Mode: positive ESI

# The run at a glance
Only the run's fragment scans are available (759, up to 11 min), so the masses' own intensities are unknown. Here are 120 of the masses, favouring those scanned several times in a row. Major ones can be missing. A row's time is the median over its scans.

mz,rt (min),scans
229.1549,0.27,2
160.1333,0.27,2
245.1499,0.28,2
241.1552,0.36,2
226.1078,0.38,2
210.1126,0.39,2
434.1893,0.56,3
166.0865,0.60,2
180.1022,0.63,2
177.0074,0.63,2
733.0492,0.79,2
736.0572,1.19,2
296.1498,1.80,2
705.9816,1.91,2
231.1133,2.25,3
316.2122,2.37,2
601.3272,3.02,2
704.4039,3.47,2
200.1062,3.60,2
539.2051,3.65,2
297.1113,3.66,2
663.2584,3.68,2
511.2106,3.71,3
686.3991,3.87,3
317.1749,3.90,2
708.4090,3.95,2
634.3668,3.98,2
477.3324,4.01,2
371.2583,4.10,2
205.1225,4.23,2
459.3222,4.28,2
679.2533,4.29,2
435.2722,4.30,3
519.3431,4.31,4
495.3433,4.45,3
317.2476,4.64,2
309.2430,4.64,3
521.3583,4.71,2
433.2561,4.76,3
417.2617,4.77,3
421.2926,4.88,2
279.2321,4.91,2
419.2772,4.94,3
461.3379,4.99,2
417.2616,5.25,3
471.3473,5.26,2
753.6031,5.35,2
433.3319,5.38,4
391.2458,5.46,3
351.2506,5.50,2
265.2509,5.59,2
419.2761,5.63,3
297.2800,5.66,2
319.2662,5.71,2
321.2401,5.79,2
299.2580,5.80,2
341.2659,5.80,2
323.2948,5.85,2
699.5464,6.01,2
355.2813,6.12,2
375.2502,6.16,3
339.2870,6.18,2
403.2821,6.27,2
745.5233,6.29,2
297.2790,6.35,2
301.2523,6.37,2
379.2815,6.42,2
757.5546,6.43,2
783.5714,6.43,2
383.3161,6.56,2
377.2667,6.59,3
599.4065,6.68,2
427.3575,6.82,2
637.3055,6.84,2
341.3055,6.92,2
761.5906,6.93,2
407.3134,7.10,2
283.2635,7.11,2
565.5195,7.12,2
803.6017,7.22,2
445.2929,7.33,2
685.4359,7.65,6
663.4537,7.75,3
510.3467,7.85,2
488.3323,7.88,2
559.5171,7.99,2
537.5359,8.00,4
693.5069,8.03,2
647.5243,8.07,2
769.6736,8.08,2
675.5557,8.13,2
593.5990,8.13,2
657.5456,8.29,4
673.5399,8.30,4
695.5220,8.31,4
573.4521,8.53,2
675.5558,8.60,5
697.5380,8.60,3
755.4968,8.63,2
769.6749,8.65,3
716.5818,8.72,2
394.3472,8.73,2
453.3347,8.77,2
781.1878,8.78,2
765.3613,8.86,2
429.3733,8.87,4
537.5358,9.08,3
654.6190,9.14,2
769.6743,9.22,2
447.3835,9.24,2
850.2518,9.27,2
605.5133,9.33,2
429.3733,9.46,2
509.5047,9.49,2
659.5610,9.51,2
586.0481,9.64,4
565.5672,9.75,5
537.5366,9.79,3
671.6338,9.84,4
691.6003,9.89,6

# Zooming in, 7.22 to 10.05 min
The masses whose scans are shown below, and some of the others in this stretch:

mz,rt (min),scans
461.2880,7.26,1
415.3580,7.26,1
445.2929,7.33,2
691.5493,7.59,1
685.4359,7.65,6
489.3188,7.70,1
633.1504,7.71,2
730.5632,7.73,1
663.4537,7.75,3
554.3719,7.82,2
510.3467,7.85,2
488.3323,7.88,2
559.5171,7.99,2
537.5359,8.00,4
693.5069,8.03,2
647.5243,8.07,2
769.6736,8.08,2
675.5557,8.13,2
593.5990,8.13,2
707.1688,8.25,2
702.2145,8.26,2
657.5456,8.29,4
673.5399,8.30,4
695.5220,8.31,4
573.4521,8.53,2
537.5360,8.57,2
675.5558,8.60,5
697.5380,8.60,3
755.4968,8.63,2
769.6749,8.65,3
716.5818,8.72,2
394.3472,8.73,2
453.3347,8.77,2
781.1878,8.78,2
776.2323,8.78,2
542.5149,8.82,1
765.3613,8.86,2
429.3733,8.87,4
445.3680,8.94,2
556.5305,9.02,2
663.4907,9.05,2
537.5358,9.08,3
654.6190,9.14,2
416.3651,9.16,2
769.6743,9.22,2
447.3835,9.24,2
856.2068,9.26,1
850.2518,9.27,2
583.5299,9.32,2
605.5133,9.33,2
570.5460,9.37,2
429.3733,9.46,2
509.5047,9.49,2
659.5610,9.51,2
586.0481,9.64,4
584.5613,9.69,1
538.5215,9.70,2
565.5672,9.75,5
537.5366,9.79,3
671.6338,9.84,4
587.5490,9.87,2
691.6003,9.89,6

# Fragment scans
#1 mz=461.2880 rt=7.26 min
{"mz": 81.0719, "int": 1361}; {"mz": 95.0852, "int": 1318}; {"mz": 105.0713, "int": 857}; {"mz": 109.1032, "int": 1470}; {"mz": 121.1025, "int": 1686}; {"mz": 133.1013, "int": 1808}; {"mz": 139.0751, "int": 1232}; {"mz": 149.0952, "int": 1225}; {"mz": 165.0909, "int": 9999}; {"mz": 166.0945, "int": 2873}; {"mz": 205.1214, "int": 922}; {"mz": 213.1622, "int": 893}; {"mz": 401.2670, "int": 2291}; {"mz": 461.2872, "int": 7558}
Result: Best ion formula, uncertain: C25H42NaO6+. A better scan would help confirm this.
Peaks:
m/z 95.0852 C7H11+
m/z 121.1025 C9H13+
m/z 133.1013 C10H13+
m/z 139.0751 C8H11O2+
m/z 149.0952 C8H14NaO+
m/z 165.0909 C10H13O2+
m/z 401.2670 C23H38NaO4+ loss of C2H4O2
m/z 461.2872 precursor

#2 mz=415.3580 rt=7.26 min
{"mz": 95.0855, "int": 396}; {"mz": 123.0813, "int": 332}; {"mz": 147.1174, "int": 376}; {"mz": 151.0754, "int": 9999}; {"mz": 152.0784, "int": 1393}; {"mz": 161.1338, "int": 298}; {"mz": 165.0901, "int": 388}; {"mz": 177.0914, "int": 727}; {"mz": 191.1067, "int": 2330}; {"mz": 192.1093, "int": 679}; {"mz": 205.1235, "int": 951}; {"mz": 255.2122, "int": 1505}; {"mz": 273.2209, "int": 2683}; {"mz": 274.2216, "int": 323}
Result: Best ion formula, uncertain: C28H47O2+. Likely class: Prenol lipids.
Ranked candidates for C28H46O2 [M+H]+:
CC(C)=CCCC(C)CCCC(C)CCCC1(C)CCc2cc(O)c(C)c(C)c2O1: 0.28
CC(C)=CCCC(C)CCCC(C)CCCC1(C)CCc2c(C)c(O)cc(C)c2O1: 0.13
none of these: 0.59
Peaks:
m/z 151.0754 C9H11O2+
m/z 177.0914 C11H13O2+
m/z 191.1067 C12H15O2+
m/z 205.1235 C13H17O2+
m/z 255.2122 C19H27+
m/z 273.2209 C19H29O+

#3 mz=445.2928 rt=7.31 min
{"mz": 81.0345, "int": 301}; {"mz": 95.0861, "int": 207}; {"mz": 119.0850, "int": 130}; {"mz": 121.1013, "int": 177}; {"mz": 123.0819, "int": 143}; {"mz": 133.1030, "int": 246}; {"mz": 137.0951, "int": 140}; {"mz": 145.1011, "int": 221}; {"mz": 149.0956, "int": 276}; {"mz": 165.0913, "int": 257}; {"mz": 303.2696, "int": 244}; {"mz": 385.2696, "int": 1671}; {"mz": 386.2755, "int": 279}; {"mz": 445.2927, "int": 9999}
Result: Likely formula C25H42O5 ([M+Na]+, ion C25H42NaO5+).
Peaks:
m/z 81.0345 C5H5O+
m/z 95.0861 C7H11+
m/z 119.0850 C9H11+
m/z 121.1013 C9H13+
m/z 137.0951 C7H14NaO+
m/z 145.1011 C11H13+
m/z 149.0956 C10H13O+
m/z 165.0913 C10H13O2+
m/z 303.2696 C21H35O+
m/z 385.2696 C23H38NaO3+ loss of C2H4O2
m/z 445.2927 precursor

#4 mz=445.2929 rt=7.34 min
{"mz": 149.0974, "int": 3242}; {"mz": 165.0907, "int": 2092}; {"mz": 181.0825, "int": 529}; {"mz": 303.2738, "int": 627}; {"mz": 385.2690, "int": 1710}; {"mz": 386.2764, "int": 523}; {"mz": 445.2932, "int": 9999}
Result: Likely formula C25H42O5 ([M+Na]+, ion C25H42NaO5+). A better scan would help confirm this.
Peaks:
m/z 149.0974 C10H13O+
m/z 165.0907 C10H13O2+
m/z 445.2932 precursor

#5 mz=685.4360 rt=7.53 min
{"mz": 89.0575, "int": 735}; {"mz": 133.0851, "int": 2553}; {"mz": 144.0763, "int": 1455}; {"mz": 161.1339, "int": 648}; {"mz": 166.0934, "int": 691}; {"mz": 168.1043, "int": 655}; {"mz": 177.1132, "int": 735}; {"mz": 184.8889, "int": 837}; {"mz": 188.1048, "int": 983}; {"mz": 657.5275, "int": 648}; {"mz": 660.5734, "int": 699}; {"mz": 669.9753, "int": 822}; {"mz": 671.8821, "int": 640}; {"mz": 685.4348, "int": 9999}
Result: Composition C42H63NaO4P+; not identified further. Another ion of the same compound would help confirm this.

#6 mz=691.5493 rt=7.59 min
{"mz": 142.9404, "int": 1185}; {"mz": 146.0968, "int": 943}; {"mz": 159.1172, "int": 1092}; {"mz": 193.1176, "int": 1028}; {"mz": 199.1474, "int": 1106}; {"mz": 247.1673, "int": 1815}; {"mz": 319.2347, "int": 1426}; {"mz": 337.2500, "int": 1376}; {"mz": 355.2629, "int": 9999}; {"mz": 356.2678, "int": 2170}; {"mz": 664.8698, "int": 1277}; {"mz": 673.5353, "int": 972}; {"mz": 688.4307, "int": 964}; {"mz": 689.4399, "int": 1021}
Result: Best ion formula, uncertain: C42H75O7+.
Peaks:
m/z 159.1172 C12H15+
m/z 199.1474 C15H19+
m/z 355.2629 C24H35O2+

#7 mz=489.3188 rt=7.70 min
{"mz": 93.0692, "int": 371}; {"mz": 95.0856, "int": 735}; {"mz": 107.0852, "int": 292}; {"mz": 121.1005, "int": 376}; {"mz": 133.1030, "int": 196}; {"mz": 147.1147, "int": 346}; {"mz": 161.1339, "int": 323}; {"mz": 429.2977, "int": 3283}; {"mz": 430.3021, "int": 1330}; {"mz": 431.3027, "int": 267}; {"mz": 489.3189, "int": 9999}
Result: Likely formula C27H46O6 ([M+Na]+, ion C27H46NaO6+). Likely class: Prenol lipids.
Ranked candidates for C27H46O6 [M+Na]+:
CC(=O)OCCC(CCCC1(C)C(C)CCC2(C)C(COC(C)=O)CCCC12)COC(C)=O (in silico): 0.11
CC(=O)OCCC(C)CCC1(C)C(C)C(OC(C)=O)C(OC(C)=O)C2C(C)(C)CCCC21C (in silico): 0.05
none of these: 0.84
Peaks:
m/z 93.0692 C7H9+
m/z 95.0856 C7H11+
m/z 107.0852 C8H11+
m/z 121.1005 C9H13+
m/z 161.1339 C12H17+
m/z 429.2977 C25H42NaO4+ loss of C2H4O2
m/z 489.3189 precursor

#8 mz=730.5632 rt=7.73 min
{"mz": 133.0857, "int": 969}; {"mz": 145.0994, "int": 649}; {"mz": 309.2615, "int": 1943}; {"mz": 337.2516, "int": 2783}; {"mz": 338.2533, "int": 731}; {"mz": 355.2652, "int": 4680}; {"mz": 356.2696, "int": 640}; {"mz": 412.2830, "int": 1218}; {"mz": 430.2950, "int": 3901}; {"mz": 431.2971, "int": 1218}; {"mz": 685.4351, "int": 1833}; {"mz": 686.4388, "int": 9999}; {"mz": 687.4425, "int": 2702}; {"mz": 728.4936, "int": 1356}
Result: Likely formula C44H75NO7 ([M+H]+, ion C44H76NO7+). Much of the strong signal is not assigned to this ion.

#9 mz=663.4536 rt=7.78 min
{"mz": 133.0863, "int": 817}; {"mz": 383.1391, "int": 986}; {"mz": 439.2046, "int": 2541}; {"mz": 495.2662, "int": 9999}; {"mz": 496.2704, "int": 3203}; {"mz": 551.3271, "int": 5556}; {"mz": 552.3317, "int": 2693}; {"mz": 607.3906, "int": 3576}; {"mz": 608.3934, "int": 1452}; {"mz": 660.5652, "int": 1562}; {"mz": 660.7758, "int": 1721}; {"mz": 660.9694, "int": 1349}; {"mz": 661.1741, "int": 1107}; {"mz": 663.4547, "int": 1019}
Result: [M+H]+ of C42H63O4P, probably Tris(2,4-di-tert-butylphenyl)phosphate, CC(C)(C)c1ccc(OP(=O)(Oc2ccc(C(C)(C)C)cc2C(C)(C)C)Oc2ccc(C(C)(C)C)cc2C(C)(C)C)c(C(C)(C)C)c1. Likely class: Organic phosphoric acids and derivatives.
Ranked candidates for C42H63O4P [M+H]+:
Tris(2,4-di-tert-butylphenyl)phosphate, CC(C)(C)c1ccc(OP(=O)(Oc2ccc(C(C)(C)C)cc2C(C)(C)C)Oc2ccc(C(C)(C)C)cc2C(C)(C)C)c(C(C)(C)C)c1: 0.81
none of these: 0.19
Peaks:
m/z 383.1391 C22H24O4P+
m/z 439.2046 C26H32O4P+
m/z 495.2662 C30H40O4P+
m/z 551.3271 C34H48O4P+
m/z 607.3906 C38H56O4P+ loss of C4H8
m/z 663.4547 precursor

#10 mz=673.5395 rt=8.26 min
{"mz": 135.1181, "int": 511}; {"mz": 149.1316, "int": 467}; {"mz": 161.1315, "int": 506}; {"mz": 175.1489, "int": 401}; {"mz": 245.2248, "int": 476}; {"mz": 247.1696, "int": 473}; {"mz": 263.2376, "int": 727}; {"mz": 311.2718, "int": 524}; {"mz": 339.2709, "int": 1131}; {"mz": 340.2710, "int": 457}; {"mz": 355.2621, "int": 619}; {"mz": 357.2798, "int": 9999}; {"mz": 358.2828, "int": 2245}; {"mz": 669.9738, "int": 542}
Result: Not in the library, but it fragments like *OC1CCC2(C)C(C1)CC(O)C1C2CC(O)C2(C)C(C(C)CCC(=O)O)CCC12 with * = one 18:2 acyl chain offset by +2.0157 = +H2. So [M+H]+ of C42H72O6. Probably two more hydrogens (a reduced form); the site is not known. The scaffold is a hypothesis.
Peaks:
m/z 175.1489 C13H19+
m/z 247.1696 C16H23O2+
m/z 263.2376 C18H31O+
m/z 339.2709 C24H35O+
m/z 355.2621 C24H35O2+
m/z 357.2798 C24H37O2+

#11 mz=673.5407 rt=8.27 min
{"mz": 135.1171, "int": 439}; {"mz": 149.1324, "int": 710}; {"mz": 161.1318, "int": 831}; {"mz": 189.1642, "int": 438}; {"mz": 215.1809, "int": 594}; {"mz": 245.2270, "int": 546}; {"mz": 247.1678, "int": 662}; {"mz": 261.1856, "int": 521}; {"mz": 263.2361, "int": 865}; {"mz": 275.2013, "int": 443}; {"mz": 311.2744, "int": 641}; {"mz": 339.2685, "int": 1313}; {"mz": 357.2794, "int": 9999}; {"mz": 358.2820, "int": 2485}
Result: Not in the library, but it fragments like *OC1CCC2(C)C(C1)CC(O)C1C2CC(O)C2(C)C(C(C)CCC(=O)O)CCC12 with * = one 18:2 acyl chain offset by +2.0157 = +H2. So [M+H]+ of C42H72O6. Likely change: two more hydrogens (a reduced form). Treat the relationship as a lead only.
Peaks:
m/z 149.1324 C11H17+
m/z 161.1318 C12H17+
m/z 189.1642 C14H21+
m/z 215.1809 C16H23+
m/z 245.2270 C18H29+
m/z 261.1856 C17H25O2+
m/z 263.2361 C18H31O+
m/z 275.2013 C18H27O2+
m/z 339.2685 C24H35O+
m/z 357.2794 C24H37O2+

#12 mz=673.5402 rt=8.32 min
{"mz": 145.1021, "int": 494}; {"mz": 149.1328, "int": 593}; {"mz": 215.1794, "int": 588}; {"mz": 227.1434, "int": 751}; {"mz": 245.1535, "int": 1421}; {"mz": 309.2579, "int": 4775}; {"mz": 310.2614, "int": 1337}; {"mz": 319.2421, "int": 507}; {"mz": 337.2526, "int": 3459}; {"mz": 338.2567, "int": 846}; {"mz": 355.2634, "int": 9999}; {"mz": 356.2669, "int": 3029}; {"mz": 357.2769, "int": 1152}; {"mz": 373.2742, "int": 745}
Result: Likely formula C42H72O6 ([M+H]+, ion C42H73O6+). Likely class: Steroids and steroid derivatives.
Ranked candidates for C42H72O6 [M+H]+:
CCCCCCC(O)CCCCCCCCCCC(=O)OC1CCC2(C)C(CCC3C2CC(=O)C2(C)C(C(C)CCC(=O)O)CCC32)C1 (in silico): 0.09
CCCCCCCCC=CCCCCCCCC(=O)OC1CCC2(C)C(C1)CC(O)C1C2CC(O)C2(C)C(C(C)CCC(=O)O)CCC12: 0.07
none of these: 0.84
Peaks:
m/z 145.1021 C11H13+
m/z 149.1328 C11H17+
m/z 215.1794 C16H23+
m/z 227.1434 C16H19O+
m/z 245.1535 C16H21O2+
m/z 309.2579 C23H33+
m/z 319.2421 C24H31+
m/z 337.2526 C24H33O+
m/z 355.2634 C24H35O2+
m/z 373.2742 C24H37O3+

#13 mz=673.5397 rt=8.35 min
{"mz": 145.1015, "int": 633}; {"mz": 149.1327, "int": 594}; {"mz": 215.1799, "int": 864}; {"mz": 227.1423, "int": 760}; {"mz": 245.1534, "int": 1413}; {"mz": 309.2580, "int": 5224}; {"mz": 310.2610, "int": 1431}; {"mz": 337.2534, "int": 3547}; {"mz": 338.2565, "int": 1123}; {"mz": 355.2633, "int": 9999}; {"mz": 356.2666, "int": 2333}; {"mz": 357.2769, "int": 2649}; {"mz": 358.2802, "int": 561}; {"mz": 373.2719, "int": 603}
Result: Likely formula C42H72O6 ([M+H]+, ion C42H73O6+). Likely class: Steroids and steroid derivatives.
Ranked candidates for C42H72O6 [M+H]+:
CCCCCCC(O)CCCCCCCCCCC(=O)OC1CCC2(C)C(CCC3C2CC(=O)C2(C)C(C(C)CCC(=O)O)CCC32)C1 (in silico): 0.09
CCCCCCCCC=CCCCCCCCC(=O)OC1CCC2(C)C(C1)CC(O)C1C2CC(O)C2(C)C(C(C)CCC(=O)O)CCC12: 0.07
none of these: 0.84
Peaks:
m/z 145.1015 C11H13+
m/z 149.1327 C11H17+
m/z 215.1799 C16H23+
m/z 227.1423 C16H19O+
m/z 245.1534 C16H21O2+
m/z 309.2580 C23H33+
m/z 337.2534 C24H33O+
m/z 355.2633 C24H35O2+
m/z 373.2719 C24H37O3+

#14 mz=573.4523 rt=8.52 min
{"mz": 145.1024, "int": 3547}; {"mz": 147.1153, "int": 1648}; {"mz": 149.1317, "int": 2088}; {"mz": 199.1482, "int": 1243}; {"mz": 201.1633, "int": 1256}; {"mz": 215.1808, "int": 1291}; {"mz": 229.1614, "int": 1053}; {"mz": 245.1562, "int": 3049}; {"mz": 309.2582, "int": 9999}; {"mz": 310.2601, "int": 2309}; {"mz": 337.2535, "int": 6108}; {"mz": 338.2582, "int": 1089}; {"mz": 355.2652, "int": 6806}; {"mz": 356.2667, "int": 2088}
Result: Likely formula C36H60O5 ([M+H]+, ion C36H61O5+). Likely class: Steroids and steroid derivatives.
Ranked candidates for C36H60O5 [M+H]+:
CCCCCCCCCCCC(=O)OC1CCC2(C)C(CCC3C2CC(=O)C2(C)C(C(C)CCC(=O)O)CCC32)C1 (in silico): 0.09
CCCCCCCCCCCC(=O)OC(=O)CCC(C)C1CCC2C3CCC4CC(O)CCC4(C)C3CC(=O)C12C (in silico): 0.04
none of these: 0.87
Peaks:
m/z 145.1024 C11H13+
m/z 149.1317 C11H17+
m/z 199.1482 C15H19+
m/z 201.1633 C15H21+
m/z 215.1808 C16H23+
m/z 309.2582 C23H33+
m/z 355.2652 C24H35O2+

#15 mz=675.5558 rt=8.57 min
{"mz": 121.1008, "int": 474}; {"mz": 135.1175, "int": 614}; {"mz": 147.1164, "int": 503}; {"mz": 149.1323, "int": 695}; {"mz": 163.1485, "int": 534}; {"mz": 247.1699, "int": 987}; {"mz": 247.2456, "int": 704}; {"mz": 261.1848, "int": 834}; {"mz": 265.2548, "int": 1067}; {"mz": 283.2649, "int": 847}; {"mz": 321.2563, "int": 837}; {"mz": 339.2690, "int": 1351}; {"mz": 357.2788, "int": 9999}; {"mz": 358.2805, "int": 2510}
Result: Composition C42H75O6+; not identified further. Likely class: Steroids and steroid derivatives.
Peaks:
m/z 121.1008 C9H13+
m/z 135.1175 C10H15+
m/z 147.1164 C11H15+
m/z 149.1323 C11H17+
m/z 163.1485 C12H19+
m/z 247.1699 C16H23O2+
m/z 261.1848 C17H25O2+
m/z 265.2548 C18H33O+
m/z 283.2649 C18H35O2+
m/z 321.2563 C24H33+
m/z 339.2690 C24H35O+
m/z 357.2788 C24H37O2+

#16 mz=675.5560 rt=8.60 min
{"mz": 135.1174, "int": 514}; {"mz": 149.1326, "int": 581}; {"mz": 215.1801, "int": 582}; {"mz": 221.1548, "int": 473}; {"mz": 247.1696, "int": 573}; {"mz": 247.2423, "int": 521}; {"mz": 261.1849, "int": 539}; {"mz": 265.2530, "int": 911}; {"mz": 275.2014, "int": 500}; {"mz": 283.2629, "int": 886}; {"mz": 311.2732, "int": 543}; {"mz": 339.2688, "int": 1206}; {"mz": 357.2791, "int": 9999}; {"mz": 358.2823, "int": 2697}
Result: Composition C42H75O6+; not identified further. Likely class: Steroids and steroid derivatives.
Peaks:
m/z 135.1174 C10H15+
m/z 149.1326 C11H17+
m/z 215.1801 C16H23+
m/z 221.1548 C14H21O2+
m/z 247.1696 C16H23O2+
m/z 247.2423 C18H31+
m/z 261.1849 C17H25O2+
m/z 265.2530 C18H33O+
m/z 275.2014 C18H27O2+
m/z 283.2629 C18H35O2+
m/z 311.2732 C23H35+
m/z 339.2688 C24H35O+
m/z 357.2791 C24H37O2+

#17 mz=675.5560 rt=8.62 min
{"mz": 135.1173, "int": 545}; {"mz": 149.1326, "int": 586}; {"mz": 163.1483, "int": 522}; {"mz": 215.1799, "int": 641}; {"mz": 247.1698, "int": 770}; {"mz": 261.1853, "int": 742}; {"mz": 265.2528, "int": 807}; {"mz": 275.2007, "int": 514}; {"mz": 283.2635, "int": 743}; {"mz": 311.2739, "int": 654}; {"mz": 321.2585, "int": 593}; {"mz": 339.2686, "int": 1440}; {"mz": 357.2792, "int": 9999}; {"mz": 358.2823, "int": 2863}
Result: Composition C42H75O6+; not identified further. Likely class: Steroids and steroid derivatives.
Peaks:
m/z 135.1173 C10H15+
m/z 149.1326 C11H17+
m/z 163.1483 C12H19+
m/z 215.1799 C16H23+
m/z 247.1698 C16H23O2+
m/z 261.1853 C17H25O2+
m/z 265.2528 C18H33O+
m/z 275.2007 C18H27O2+
m/z 283.2635 C18H35O2+
m/z 311.2739 C23H35+
m/z 321.2585 C24H33+
m/z 339.2686 C24H35O+
m/z 357.2792 C24H37O2+

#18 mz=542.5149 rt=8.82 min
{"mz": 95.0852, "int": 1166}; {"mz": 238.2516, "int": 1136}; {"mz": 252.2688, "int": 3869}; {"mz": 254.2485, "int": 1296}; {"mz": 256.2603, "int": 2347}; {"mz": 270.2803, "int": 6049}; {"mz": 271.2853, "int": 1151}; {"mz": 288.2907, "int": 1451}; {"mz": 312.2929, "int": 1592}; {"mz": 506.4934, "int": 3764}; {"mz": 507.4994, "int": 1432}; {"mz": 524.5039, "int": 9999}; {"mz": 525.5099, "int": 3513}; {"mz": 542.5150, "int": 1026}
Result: Likely formula C33H67NO4 ([M+H]+, ion C33H68NO4+). Likely class: Sphingolipids.
Peaks:
m/z 95.0852 C7H11+
m/z 252.2688 C17H34N+
m/z 254.2485 C16H32NO+
m/z 270.2803 C17H36NO+
m/z 288.2907 C17H38NO2+
m/z 506.4934 C33H64NO2+ loss of 2 H2O
m/z 524.5039 C33H66NO3+ loss of H2O
m/z 542.5150 precursor

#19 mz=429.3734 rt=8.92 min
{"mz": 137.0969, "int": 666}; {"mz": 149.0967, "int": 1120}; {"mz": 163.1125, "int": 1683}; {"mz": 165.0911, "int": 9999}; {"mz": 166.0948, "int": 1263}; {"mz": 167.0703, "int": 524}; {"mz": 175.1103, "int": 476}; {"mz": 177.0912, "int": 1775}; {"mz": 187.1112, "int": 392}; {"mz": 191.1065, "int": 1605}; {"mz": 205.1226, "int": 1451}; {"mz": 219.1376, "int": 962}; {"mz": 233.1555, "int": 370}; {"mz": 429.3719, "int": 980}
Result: Composition C29H49O2+; not identified further. Likely class: Prenol lipids.
Peaks:
m/z 137.0969 C9H13O+
m/z 149.0967 C10H13O+
m/z 163.1125 C11H15O+
m/z 165.0911 C10H13O2+
m/z 177.0912 C11H13O2+
m/z 191.1065 C12H15O2+
m/z 205.1226 C13H17O2+
m/z 219.1376 C14H19O2+
m/z 429.3719 precursor

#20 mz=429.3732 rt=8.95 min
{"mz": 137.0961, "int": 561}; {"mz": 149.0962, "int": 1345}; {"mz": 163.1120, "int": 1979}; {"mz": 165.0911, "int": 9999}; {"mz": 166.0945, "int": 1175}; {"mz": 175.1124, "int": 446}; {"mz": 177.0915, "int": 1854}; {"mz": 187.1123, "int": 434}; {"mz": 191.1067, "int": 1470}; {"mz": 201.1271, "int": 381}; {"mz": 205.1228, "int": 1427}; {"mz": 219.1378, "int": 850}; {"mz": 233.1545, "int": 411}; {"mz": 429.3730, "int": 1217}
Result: Composition C29H49O2+; not identified further. Likely class: Prenol lipids.
Peaks:
m/z 137.0961 C9H13O+
m/z 149.0962 C10H13O+
m/z 163.1120 C11H15O+
m/z 165.0911 C10H13O2+
m/z 175.1124 C12H15O+
m/z 177.0915 C11H13O2+
m/z 187.1123 C13H15O+
m/z 191.1067 C12H15O2+
m/z 205.1228 C13H17O2+
m/z 219.1378 C14H19O2+
m/z 233.1545 C15H21O2+
m/z 429.3730 precursor

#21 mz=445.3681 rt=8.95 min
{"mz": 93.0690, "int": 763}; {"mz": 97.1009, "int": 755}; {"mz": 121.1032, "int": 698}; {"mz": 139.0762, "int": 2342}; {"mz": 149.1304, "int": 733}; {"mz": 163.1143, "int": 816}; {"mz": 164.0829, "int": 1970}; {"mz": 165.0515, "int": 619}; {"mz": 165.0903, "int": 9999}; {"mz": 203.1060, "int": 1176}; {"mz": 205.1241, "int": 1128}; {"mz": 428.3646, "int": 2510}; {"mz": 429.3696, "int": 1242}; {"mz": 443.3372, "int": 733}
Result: Composition C29H49O3+; not identified further.
Ranked candidates for C29H48O3 [M+H]+:
Cc1c(C)c2c(c(C)c1O)CC(=O)C(C)(CCCC(C)CCCC(C)CCCC(C)C)O2: 0.10
Cc1c(C)c2c(c(C=O)c1O)CCC(C)(CCCC(C)CCCC(C)CCCC(C)C)O2: 0.09
Cc1c(O)c(C=O)c(C)c2c1CCC(C)(CCCC(C)CCCC(C)CCCC(C)C)O2: 0.05
none of these: 0.76
Peaks:
m/z 93.0690 C7H9+
m/z 97.1009 C7H13+
m/z 139.0762 C8H11O2+
m/z 164.0829 C10H12O2+•
m/z 165.0903 C10H13O2+
m/z 203.1060 C13H15O2+
m/z 205.1241 C13H17O2+
m/z 428.3646 C29H48O2+•

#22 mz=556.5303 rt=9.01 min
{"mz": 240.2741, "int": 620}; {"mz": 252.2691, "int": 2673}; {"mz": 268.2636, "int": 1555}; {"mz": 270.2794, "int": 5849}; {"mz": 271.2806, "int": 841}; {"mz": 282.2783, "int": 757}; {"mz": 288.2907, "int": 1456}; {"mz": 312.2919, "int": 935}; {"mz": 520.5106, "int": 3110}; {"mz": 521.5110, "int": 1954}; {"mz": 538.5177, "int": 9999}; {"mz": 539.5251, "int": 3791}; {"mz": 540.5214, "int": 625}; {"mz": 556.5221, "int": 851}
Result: Likely formula C34H69NO4 ([M+H]+, ion C34H70NO4+). Likely class: Sphingolipids.
Peaks:
m/z 252.2691 C17H34N+
m/z 268.2636 C17H34NO+
m/z 270.2794 C17H36NO+
m/z 282.2783 C18H36NO+
m/z 288.2907 C17H38NO2+
m/z 312.2919 C19H38NO2+
m/z 520.5106 C34H66NO2+ loss of 2 H2O
m/z 538.5177 C34H68NO3+ loss of H2O

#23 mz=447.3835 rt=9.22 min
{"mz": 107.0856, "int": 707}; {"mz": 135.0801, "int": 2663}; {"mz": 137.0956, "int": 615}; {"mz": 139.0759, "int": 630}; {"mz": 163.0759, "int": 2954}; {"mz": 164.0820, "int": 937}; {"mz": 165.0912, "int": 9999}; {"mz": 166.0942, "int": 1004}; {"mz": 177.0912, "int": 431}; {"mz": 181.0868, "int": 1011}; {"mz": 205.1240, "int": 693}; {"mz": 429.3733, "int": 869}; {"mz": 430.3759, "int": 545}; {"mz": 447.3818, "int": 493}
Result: Composition C29H51O3+; not identified further. Likely class: Prenol lipids.
Peaks:
m/z 107.0856 C8H11+
m/z 135.0801 C9H11O+
m/z 137.0956 C9H13O+
m/z 139.0759 C8H11O2+
m/z 163.0759 C10H11O2+
m/z 165.0912 C10H13O2+
m/z 177.0912 C11H13O2+
m/z 181.0868 C10H13O3+
m/z 205.1240 C13H17O2+
m/z 429.3733 C29H49O2+ loss of H2O
m/z 447.3818 precursor

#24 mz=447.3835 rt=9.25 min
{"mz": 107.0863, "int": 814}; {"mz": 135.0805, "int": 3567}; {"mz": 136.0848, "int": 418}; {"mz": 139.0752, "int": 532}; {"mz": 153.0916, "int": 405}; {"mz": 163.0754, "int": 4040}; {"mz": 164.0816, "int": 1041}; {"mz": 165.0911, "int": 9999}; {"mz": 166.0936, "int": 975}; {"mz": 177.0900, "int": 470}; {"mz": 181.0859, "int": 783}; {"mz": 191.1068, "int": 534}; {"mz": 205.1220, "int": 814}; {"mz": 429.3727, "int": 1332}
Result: Composition C29H51O3+; not identified further. Likely class: Prenol lipids.
Peaks:
m/z 107.0863 C8H11+
m/z 135.0805 C9H11O+
m/z 139.0752 C8H11O2+
m/z 153.0916 C9H13O2+
m/z 163.0754 C10H11O2+
m/z 165.0911 C10H13O2+
m/z 181.0859 C10H13O3+
m/z 191.1068 C12H15O2+
m/z 205.1220 C13H17O2+
m/z 429.3727 C29H49O2+ loss of H2O

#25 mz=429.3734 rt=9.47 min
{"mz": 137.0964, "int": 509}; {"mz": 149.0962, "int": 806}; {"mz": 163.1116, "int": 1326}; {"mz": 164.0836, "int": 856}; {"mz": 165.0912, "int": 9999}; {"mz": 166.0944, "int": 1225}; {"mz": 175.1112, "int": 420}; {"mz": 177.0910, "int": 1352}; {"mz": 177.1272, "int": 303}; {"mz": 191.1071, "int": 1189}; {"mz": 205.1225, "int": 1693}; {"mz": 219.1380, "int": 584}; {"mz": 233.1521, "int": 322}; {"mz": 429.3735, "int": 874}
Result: Composition C29H49O2+; not identified further. Likely class: Prenol lipids.
Peaks:
m/z 137.0964 C9H13O+
m/z 149.0962 C10H13O+
m/z 163.1116 C11H15O+
m/z 165.0912 C10H13O2+
m/z 175.1112 C12H15O+
m/z 177.0910 C11H13O2+
m/z 191.1071 C12H15O2+
m/z 205.1225 C13H17O2+
m/z 219.1380 C14H19O2+
m/z 429.3735 precursor

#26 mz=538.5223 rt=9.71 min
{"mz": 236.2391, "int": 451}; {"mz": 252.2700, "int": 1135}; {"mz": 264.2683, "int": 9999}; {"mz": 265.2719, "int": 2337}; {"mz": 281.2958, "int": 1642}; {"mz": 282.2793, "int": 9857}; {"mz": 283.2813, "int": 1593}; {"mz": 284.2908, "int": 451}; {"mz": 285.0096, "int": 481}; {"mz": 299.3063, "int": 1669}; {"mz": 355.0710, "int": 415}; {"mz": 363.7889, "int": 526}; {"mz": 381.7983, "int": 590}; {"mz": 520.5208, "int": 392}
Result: Level 3: Cer 18:1;O2/16:0 | C34H67NO3 | [M+H]+.
Peaks:
m/z 236.2391 C16H30N+
m/z 252.2700 C17H34N+
m/z 264.2683 C18H34N+
m/z 282.2793 C18H36NO+

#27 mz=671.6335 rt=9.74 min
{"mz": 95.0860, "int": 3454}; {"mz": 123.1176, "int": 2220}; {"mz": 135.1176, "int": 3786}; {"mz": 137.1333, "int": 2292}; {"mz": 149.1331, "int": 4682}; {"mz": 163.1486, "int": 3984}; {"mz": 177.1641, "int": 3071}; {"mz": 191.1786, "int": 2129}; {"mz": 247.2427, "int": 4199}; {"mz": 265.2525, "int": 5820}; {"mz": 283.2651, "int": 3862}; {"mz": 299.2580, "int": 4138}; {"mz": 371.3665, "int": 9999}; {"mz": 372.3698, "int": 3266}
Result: Best ion formula, uncertain: C45H83O3+.
Ranked candidates for C45H82O3 [M+H]+:
CCCCCCC(O)CCCCCCCCCCC(=O)OC1CCC2(C)C(CCC3C2CCC2(C)C(C(C)CCCC(C)C)CCC32)C1: 0.10
CCCCCCC(O)CCCCCCCCCCC(=O)OCC(C)CCCC(C)C1CCC2C3CCC4CCCCC4(C)C3CCC12C (in silico): 0.04
none of these: 0.86
Peaks:
m/z 95.0860 C7H11+
m/z 123.1176 C9H15+
m/z 135.1176 C10H15+
m/z 137.1333 C10H17+
m/z 149.1331 C11H17+
m/z 163.1486 C12H19+
m/z 177.1641 C13H21+
m/z 191.1786 C14H23+
m/z 247.2427 C18H31+
m/z 265.2525 C18H33O+
m/z 283.2651 C18H35O2+
m/z 299.2580 C18H35O3+
m/z 371.3665 C27H47+

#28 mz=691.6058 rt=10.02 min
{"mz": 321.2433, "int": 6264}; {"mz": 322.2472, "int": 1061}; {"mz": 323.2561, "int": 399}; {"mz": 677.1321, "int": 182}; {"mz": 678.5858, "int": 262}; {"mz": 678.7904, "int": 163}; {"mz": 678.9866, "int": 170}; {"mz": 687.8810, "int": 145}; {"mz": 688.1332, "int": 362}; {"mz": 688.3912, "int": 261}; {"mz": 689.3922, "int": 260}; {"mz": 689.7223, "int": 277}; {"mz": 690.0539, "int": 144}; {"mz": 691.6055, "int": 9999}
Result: Best ion formula, uncertain: C45H80NaO3+. A better scan would help confirm this.
Peaks:
m/z 321.2433 C20H33O3+
m/z 323.2561 C18H36NaO3+
m/z 691.6055 precursor

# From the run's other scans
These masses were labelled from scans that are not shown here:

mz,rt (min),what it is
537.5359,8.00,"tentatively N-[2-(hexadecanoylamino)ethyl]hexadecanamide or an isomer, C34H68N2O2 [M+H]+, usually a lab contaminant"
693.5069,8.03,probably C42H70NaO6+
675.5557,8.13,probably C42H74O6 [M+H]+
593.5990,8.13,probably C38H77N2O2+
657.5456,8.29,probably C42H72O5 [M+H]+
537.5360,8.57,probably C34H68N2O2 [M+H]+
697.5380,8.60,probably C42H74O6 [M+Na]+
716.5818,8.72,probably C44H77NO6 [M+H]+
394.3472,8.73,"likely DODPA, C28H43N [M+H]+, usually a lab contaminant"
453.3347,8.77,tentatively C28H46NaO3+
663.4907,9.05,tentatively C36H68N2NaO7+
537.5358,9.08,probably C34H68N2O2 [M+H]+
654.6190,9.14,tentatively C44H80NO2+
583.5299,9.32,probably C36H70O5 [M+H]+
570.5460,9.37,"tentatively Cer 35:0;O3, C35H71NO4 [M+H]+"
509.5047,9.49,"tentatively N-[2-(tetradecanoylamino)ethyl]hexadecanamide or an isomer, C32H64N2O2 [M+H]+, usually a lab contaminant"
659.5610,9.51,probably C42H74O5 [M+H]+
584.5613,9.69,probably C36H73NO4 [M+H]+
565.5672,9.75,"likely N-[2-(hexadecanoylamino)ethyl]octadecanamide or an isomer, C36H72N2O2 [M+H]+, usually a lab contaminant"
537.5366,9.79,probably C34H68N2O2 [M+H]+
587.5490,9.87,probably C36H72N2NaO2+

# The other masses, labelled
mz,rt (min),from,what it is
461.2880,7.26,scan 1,tentatively C25H42NaO6+
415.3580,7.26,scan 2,tentatively C28H47O2+
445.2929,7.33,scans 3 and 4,probably C25H42O5 [M+Na]+
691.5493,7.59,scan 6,tentatively C42H75O7+
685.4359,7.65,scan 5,probably C42H63NaO4P+
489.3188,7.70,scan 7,probably C27H46O6 [M+Na]+
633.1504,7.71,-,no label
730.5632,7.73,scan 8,probably C44H75NO7 [M+H]+ (the spectrum may be mixed)
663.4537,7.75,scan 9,"likely Tris(2,4-di-tert-butylphenyl)phosphate, C42H63O4P [M+H]+, usually a lab contaminant"
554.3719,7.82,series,"likely a PEG-type polymer or detergent, in a series with steps of C2H4O"
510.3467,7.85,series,"likely a PEG-type polymer or detergent, in a series with steps of C2H4O"
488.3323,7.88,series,"likely a PEG-type polymer or detergent, in a series with steps of C2H4O"
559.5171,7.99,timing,"probably [M+Na]+ of the molecule that gives 537.5359 (tentatively N-[2-(hexadecanoylamino)ethyl]hexadecanamide or an isomer), usually a lab contaminant"
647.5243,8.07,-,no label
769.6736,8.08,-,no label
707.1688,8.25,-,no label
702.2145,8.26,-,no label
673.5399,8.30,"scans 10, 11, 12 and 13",probably C42H72O6 [M+H]+
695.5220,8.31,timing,probably [M+Na]+ of the molecule that gives 673.5399 (C42H72O6)
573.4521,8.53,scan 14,probably C36H60O5 [M+H]+
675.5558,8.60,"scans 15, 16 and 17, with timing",probably [M+H]+ of the molecule that gives 697.5380 (C42H74O6)
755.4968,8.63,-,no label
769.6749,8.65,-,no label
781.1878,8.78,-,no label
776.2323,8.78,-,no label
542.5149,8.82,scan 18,probably C33H67NO4 [M+H]+
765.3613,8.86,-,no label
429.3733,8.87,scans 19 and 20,C29H49O2+
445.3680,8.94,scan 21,C29H49O3+
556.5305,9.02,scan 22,probably C34H69NO4 [M+H]+
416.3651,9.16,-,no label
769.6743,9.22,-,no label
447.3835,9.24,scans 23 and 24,C29H51O3+
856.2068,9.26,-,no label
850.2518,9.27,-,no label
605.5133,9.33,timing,probably [M+Na]+ of the molecule that gives 583.5299 (C36H70O5)
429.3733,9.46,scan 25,C29H49O2+
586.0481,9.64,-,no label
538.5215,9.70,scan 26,"Cer 18:1;O2/16:0, C34H67NO3 [M+H]+"
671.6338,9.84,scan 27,tentatively C45H83O3+
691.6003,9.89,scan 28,tentatively C45H80NaO3+

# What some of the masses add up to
- At 8.00 min, 2 masses probably come from one molecule, tentatively N-[2-(hexadecanoylamino)ethyl]hexadecanamide or an isomer (C34H68N2O2), usually a lab contaminant: 537.5359 [M+H]+ and 559.5171 [M+Na]+.
- At 8.30 min, 2 masses probably come from one molecule, C42H72O6: 673.5399 [M+H]+ and 695.5220 [M+Na]+.
- At 8.60 min, 2 masses probably come from one molecule, C42H74O6: 697.5380 [M+Na]+ and 675.5558 [M+H]+.
- At 9.32 min, 2 masses probably come from one molecule, C36H70O5: 583.5299 [M+H]+ and 605.5133 [M+Na]+.